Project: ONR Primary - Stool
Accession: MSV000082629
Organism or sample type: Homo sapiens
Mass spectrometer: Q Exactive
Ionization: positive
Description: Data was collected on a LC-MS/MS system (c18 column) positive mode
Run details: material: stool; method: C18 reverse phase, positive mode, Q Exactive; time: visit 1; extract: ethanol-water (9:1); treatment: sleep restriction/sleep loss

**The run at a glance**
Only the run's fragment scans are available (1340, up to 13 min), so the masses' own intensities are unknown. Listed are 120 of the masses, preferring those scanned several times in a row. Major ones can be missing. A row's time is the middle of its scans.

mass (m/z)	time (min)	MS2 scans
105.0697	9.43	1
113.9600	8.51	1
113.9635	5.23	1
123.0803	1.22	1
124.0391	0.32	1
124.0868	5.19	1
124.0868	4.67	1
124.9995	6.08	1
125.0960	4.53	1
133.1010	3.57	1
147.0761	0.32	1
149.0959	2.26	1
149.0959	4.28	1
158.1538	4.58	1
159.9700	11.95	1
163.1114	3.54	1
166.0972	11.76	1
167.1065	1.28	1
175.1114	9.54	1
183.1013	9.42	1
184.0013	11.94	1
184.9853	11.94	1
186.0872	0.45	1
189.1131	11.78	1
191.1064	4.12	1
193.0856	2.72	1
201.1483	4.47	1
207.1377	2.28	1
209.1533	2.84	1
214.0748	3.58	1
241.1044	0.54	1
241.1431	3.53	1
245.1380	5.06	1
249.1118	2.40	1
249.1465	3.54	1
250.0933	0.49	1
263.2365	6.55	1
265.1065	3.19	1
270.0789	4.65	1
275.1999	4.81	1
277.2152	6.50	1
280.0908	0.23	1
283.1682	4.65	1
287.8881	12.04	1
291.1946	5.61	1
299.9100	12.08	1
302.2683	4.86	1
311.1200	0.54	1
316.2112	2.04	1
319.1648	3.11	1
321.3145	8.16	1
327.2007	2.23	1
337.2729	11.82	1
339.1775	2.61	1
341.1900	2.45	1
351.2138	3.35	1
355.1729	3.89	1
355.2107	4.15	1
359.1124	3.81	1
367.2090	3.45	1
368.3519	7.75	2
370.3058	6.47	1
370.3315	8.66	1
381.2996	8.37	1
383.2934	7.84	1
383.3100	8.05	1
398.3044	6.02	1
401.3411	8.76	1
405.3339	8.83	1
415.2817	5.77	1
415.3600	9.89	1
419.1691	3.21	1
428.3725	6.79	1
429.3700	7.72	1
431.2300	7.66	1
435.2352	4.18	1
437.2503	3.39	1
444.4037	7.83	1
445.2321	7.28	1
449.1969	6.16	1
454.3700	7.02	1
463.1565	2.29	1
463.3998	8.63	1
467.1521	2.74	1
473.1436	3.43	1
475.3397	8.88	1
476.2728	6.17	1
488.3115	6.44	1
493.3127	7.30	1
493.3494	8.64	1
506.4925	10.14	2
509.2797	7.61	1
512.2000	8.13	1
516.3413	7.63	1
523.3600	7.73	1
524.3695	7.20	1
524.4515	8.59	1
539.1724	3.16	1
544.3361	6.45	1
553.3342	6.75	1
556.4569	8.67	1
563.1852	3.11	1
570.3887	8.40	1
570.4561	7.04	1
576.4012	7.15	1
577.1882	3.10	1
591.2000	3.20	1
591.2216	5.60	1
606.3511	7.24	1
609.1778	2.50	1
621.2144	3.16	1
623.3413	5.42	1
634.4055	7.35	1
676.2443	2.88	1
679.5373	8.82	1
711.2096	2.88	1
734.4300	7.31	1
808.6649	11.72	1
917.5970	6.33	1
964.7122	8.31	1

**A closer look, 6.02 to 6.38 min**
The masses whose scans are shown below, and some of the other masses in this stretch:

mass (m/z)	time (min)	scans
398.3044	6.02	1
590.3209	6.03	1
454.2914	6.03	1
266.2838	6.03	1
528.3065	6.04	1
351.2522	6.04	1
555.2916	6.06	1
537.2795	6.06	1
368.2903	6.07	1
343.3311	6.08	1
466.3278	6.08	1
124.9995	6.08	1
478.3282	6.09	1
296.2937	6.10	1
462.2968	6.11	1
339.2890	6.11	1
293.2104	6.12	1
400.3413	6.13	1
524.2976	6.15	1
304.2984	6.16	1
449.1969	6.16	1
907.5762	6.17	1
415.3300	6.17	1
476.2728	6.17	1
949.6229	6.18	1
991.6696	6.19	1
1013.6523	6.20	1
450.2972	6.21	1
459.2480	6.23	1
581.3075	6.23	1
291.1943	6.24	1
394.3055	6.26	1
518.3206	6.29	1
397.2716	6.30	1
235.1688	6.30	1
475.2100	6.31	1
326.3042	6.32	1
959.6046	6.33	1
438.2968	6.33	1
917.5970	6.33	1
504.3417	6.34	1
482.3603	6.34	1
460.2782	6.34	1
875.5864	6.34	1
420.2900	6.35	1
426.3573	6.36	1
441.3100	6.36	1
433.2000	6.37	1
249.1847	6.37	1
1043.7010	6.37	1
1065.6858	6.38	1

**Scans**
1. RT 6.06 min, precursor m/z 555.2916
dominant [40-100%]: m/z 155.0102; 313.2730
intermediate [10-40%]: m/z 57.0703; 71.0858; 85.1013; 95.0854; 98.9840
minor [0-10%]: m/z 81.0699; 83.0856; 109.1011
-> Probably LPI 16:0, C25H49O12P, as [M+H-H2O]+.

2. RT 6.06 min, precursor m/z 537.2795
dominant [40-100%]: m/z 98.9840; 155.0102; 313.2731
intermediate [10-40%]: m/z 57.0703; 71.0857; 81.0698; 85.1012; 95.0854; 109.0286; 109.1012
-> Elutes with scan 1, and together they fit one molecule, C25H49O12P, as [M+H-H2O]+ there and [M+H-2H2O]+ here. So this ion is probably C25H46O10P+.

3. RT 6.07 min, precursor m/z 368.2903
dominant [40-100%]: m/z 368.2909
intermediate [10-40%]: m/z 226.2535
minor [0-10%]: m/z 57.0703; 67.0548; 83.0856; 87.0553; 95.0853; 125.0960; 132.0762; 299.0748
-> Low-mass fragments fit 125.0960 C8H13O+, 95.0853 C7H11+, 87.0553 C3H7N2O+, 83.0856 C6H11+, 57.0703 C4H9+. Formula candidates: C20H38N3O3+, score 0.82. Top candidate: [M+H]+ of C20H37N3O3.

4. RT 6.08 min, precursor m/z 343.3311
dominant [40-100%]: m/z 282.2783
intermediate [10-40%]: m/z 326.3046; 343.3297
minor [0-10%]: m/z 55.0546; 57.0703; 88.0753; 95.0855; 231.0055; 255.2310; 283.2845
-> Mass differences fit NH3 to 326.3046. Likely formula C20H42N2O2 ([M+H]+, ion C20H43N2O2+).

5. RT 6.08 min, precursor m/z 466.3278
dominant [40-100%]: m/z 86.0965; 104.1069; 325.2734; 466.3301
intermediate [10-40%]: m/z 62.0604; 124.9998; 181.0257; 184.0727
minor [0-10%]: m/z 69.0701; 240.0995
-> [M+H]+ of LPC O-15:1, C23H48NO6P.

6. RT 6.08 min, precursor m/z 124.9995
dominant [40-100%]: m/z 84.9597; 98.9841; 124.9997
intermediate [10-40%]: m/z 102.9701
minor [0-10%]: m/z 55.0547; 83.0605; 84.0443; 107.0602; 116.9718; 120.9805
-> Likely inorganic or metal-containing ion.

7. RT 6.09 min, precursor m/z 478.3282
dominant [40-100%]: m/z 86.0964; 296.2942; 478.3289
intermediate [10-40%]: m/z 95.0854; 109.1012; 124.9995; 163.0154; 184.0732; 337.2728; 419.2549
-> Mass differences fit C3H9N to 419.2549. Probably LPC 16:0, C24H50NO7P, as [M+H-H2O]+.

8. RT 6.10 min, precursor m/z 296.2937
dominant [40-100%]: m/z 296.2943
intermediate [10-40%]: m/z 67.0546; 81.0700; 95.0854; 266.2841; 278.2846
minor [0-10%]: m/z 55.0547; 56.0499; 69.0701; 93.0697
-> The ion is C19H38NO+.

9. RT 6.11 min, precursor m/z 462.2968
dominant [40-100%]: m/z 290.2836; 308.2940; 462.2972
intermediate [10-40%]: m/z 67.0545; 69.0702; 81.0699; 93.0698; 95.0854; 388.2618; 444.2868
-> Mass differences fit H2O to 444.2868. Probably LPE O-18:3, C23H44NO6P, as [M+H]+.

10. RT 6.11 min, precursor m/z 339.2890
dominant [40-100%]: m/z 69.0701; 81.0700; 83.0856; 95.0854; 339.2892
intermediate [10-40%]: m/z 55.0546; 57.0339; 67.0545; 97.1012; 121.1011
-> The ion is C21H39O3+. May be an in-source fragment.

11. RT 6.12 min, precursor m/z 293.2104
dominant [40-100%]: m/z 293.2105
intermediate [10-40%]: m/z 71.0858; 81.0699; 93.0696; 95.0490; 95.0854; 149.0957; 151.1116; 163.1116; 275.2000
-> The ion is C18H29O3+.

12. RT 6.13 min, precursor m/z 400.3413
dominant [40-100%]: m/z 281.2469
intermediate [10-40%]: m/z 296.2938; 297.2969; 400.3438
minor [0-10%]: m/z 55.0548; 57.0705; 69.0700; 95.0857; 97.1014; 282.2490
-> Best ion formula, uncertain: C23H46NO4+.

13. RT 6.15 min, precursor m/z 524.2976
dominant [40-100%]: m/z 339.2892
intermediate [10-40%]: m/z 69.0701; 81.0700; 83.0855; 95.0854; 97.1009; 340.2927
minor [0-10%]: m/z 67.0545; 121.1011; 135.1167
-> The ion is C24H47NO9P+.

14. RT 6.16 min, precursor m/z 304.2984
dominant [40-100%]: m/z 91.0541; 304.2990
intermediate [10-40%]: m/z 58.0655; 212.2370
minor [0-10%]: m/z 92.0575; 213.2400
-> Benzododecinium, CCCCCCCCCCCC[N+](C)(C)Cc1ccccc1 or a close isomer (C21H38N, [M]+).

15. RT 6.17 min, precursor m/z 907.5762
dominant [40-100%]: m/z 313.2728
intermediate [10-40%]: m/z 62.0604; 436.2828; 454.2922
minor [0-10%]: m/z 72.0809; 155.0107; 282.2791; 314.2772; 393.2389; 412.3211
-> The ion is C42H89N2O14P2+.

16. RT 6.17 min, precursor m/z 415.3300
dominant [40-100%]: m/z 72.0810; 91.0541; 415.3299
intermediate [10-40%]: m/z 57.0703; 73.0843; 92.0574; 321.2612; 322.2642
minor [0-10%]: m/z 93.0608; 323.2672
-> Low-mass fragments fit 91.0541 C7H7+, 72.0810 C4H10N+, 57.0703 C4H9+. Possible markers: 91.0541 (benzyl or tropylium). Formula candidates: C26H43N2O2+, score 0.41.

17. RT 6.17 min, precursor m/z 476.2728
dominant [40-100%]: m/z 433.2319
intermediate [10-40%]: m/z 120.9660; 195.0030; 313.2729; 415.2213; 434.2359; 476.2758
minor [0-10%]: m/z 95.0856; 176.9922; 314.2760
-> Lipid LPE 16:0 (C21H44NO7P, [M+Na]+), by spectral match. Branching and the place of the chain on the backbone are not determined.

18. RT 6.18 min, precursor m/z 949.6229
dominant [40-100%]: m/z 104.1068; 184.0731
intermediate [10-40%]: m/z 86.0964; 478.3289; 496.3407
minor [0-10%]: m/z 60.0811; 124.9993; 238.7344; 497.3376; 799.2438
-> Low-mass fragments fit 104.1068 C5H14NO+, 86.0964 C5H12N+. Possible markers: 104.1068 (choline).

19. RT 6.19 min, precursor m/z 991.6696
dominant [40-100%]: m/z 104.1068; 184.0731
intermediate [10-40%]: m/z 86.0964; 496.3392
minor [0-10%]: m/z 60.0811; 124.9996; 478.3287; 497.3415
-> The ion is C48H101N2O14P2+.

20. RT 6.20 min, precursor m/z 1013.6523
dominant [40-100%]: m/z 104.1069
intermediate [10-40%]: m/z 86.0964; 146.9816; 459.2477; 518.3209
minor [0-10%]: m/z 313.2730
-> The ion is C48H100N2NaO14P2+. Likely class: Glycerophospholipids.

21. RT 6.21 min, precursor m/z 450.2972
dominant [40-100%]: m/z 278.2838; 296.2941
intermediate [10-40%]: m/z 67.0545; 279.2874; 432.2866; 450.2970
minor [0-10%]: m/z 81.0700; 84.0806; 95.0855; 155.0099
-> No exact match. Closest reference: LPE O-18:2 ([M+H]+ 464.3136), shifted by -14.0157 (-CH2). That gives C22H44NO6P ([M+H]+). Reads as one CH2 fewer (demethylated form or lower homolog). The link is tentative.

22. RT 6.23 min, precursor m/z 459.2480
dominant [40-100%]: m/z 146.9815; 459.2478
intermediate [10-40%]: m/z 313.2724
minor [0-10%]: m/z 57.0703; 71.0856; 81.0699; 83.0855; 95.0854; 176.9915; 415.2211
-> Best ion formula, uncertain: C21H41NaO7P+. Likely class: Glycerophospholipids.
Structure candidates for C21H41O7P [M+Na]+, most likely first: CCCCCCCCCCCCCCCC(=O)OCC(O)COP1(=O)OCCO1 (in silico) 0.12; none of these 0.88

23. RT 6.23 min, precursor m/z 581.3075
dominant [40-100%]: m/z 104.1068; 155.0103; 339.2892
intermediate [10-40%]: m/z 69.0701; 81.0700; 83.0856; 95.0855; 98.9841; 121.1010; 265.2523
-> Tentatively the lipid LPI 18:1 (C27H51O12P, [M+H-H2O]+).

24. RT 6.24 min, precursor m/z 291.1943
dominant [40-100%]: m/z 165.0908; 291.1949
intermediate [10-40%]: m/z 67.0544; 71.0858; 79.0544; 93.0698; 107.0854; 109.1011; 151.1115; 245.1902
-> The ion is C18H27O3+.

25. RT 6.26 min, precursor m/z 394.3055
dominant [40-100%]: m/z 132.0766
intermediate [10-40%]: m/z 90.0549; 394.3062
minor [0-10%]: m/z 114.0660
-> Likely formula C22H39N3O3 ([M+H]+, ion C22H40N3O3+).

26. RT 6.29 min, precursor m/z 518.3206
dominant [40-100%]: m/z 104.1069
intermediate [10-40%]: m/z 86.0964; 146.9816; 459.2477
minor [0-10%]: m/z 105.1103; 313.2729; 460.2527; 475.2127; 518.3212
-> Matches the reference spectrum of LPC 16:0: C24H50NO7P, ion [M+Na]+.

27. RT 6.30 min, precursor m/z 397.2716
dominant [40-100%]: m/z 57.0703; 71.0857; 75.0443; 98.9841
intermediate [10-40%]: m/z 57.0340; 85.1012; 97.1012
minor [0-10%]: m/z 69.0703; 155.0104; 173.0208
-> Tentatively the lipid LPA O-16:0 (C19H41O6P, [M+H]+).

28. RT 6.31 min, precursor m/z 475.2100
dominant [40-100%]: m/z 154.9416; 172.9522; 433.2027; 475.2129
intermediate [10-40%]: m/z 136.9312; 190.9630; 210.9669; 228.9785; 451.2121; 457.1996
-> Mass differences fit H2O to 457.1996.

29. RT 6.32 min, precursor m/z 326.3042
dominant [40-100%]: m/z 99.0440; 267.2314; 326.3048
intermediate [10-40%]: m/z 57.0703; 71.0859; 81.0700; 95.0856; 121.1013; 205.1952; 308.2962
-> Likely formula C20H40NO2 ([M]+, ion C20H40NO2+).

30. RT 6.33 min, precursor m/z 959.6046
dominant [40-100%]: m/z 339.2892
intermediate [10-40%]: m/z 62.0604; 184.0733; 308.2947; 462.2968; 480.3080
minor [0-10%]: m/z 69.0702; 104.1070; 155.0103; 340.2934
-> The ion is C46H93N2O14P2+.

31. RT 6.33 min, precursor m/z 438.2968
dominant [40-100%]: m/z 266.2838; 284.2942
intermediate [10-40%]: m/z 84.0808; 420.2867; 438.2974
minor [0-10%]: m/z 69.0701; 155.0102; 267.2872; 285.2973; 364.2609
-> Lipid LPE O-16:1 (C21H44NO6P, [M+H]+), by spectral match.

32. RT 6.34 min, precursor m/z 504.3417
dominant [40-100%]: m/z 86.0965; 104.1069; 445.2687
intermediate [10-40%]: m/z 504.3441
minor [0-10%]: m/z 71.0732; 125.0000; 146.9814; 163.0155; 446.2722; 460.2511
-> Mass differences fit C3H9N to 445.2687. Tentatively the lipid LPC O-16:0 (C24H52NO6P, [M+Na]+).

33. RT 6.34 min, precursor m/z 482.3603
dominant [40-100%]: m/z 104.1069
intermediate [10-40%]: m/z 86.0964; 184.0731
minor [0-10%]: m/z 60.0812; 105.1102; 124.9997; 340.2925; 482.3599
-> Comes out with scan 32, and the two masses fit one molecule, C24H52NO6P, as [M+Na]+ there and [M+H]+ here. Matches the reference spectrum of LPC O-16:0: C24H52NO6P, ion [M+H]+.

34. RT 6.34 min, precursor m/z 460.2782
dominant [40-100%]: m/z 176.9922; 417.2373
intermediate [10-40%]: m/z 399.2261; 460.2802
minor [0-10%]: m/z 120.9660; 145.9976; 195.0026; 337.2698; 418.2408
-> Comes out with scan 31, and the two masses fit one molecule, C21H44NO6P, as [M+H]+ there and [M+Na]+ here. Tentatively the lipid LPE O-16:1 (C21H44NO6P, [M+Na]+).

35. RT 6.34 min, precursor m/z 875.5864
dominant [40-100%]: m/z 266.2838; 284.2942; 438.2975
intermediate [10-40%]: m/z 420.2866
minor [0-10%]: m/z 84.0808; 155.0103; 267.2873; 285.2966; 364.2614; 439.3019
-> Comes out with scan 31, and the two masses fit one molecule, C21H44NO6P, as [M+H]+ there and [2M+H]+ here. So this ion is probably C42H89N2O12P2+.

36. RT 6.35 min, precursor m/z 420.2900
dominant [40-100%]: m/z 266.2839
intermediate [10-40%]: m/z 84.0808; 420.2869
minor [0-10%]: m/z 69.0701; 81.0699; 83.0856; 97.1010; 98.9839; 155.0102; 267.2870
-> Low-mass fragments fit 84.0808 C5H10N+. Formula candidates: C28H38NO2+, score 0.41.

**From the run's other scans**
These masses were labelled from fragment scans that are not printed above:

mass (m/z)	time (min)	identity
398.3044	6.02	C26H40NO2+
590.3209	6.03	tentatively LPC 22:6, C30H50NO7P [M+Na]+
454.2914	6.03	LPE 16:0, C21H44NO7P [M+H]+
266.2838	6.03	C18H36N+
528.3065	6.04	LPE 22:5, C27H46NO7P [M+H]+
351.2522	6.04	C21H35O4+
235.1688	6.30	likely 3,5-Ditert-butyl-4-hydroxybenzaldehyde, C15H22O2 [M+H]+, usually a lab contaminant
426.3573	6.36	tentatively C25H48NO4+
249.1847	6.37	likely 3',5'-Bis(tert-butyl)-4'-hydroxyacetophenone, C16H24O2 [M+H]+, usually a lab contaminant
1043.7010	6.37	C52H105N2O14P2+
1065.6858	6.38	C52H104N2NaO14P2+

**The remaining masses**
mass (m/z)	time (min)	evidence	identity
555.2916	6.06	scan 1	likely LPI 16:0, C25H49O12P [M+H-H2O]+
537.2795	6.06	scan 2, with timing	probably [M+H-2H2O]+ of the molecule that gives 555.2916 (likely LPI 16:0)
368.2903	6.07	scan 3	unlabelled
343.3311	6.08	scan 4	probably C20H42N2O2 [M+H]+
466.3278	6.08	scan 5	LPC O-15:1, C23H48NO6P [M+H]+
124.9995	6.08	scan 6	probably an inorganic or metal-containing ion
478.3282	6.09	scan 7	likely LPC 16:0, C24H50NO7P [M+H-H2O]+
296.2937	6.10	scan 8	C19H38NO+
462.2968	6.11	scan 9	likely LPE O-18:3, C23H44NO6P [M+H]+
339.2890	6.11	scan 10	C21H39O3+
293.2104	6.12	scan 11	C18H29O3+
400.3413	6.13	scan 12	tentatively C23H46NO4+
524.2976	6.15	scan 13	C24H47NO9P+
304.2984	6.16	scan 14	Benzododecinium or an isomer, C21H38N [M]+, usually a lab contaminant
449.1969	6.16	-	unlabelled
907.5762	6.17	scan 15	C42H89N2O14P2+
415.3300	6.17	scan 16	unlabelled
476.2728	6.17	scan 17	putatively LPE 16:0, C21H44NO7P [M+Na]+
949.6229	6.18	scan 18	unlabelled
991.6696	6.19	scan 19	C48H101N2O14P2+
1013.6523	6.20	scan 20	C48H100N2NaO14P2+
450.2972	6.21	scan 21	probably C22H44NO6P [M+H]+
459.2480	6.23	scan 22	tentatively C21H41NaO7P+
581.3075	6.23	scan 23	tentatively LPI 18:1, C27H51O12P [M+H-H2O]+
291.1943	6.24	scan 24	C18H27O3+
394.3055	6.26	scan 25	probably C22H39N3O3 [M+H]+
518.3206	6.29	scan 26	putatively LPC 16:0, C24H50NO7P [M+Na]+
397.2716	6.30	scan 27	tentatively LPA O-16:0, C19H41O6P [M+H]+
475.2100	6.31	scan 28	unlabelled
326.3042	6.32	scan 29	probably C20H40NO2 [M]+
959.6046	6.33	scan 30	C46H93N2O14P2+
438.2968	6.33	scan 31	putatively LPE O-16:1, C21H44NO6P [M+H]+
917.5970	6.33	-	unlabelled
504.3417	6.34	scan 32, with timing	probably [M+Na]+ of the molecule that gives 482.3603 (putatively LPC O-16:0)
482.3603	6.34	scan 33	putatively LPC O-16:0, C24H52NO6P [M+H]+
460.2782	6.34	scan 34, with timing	probably [M+Na]+ of the molecule that gives 438.2968 (putatively LPE O-16:1)
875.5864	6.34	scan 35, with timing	probably [2M+H]+ of the molecule that gives 438.2968 (putatively LPE O-16:1)
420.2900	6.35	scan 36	unlabelled
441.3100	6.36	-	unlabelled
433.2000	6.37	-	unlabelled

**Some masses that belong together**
- At 6.06 min, 2 masses probably come from one molecule, likely LPI 16:0 (C25H49O12P): 555.2916 [M+H-H2O]+ and 537.2795 [M+H-2H2O]+.
- At 6.33 min, 3 masses probably come from one molecule, putatively LPE O-16:1 (C21H44NO6P): 438.2968 [M+H]+, 460.2782 [M+Na]+ and 875.5864 [2M+H]+.
- At 6.34 min, 2 masses probably come from one molecule, putatively LPC O-16:0 (C24H52NO6P): 482.3603 [M+H]+ and 504.3417 [M+Na]+.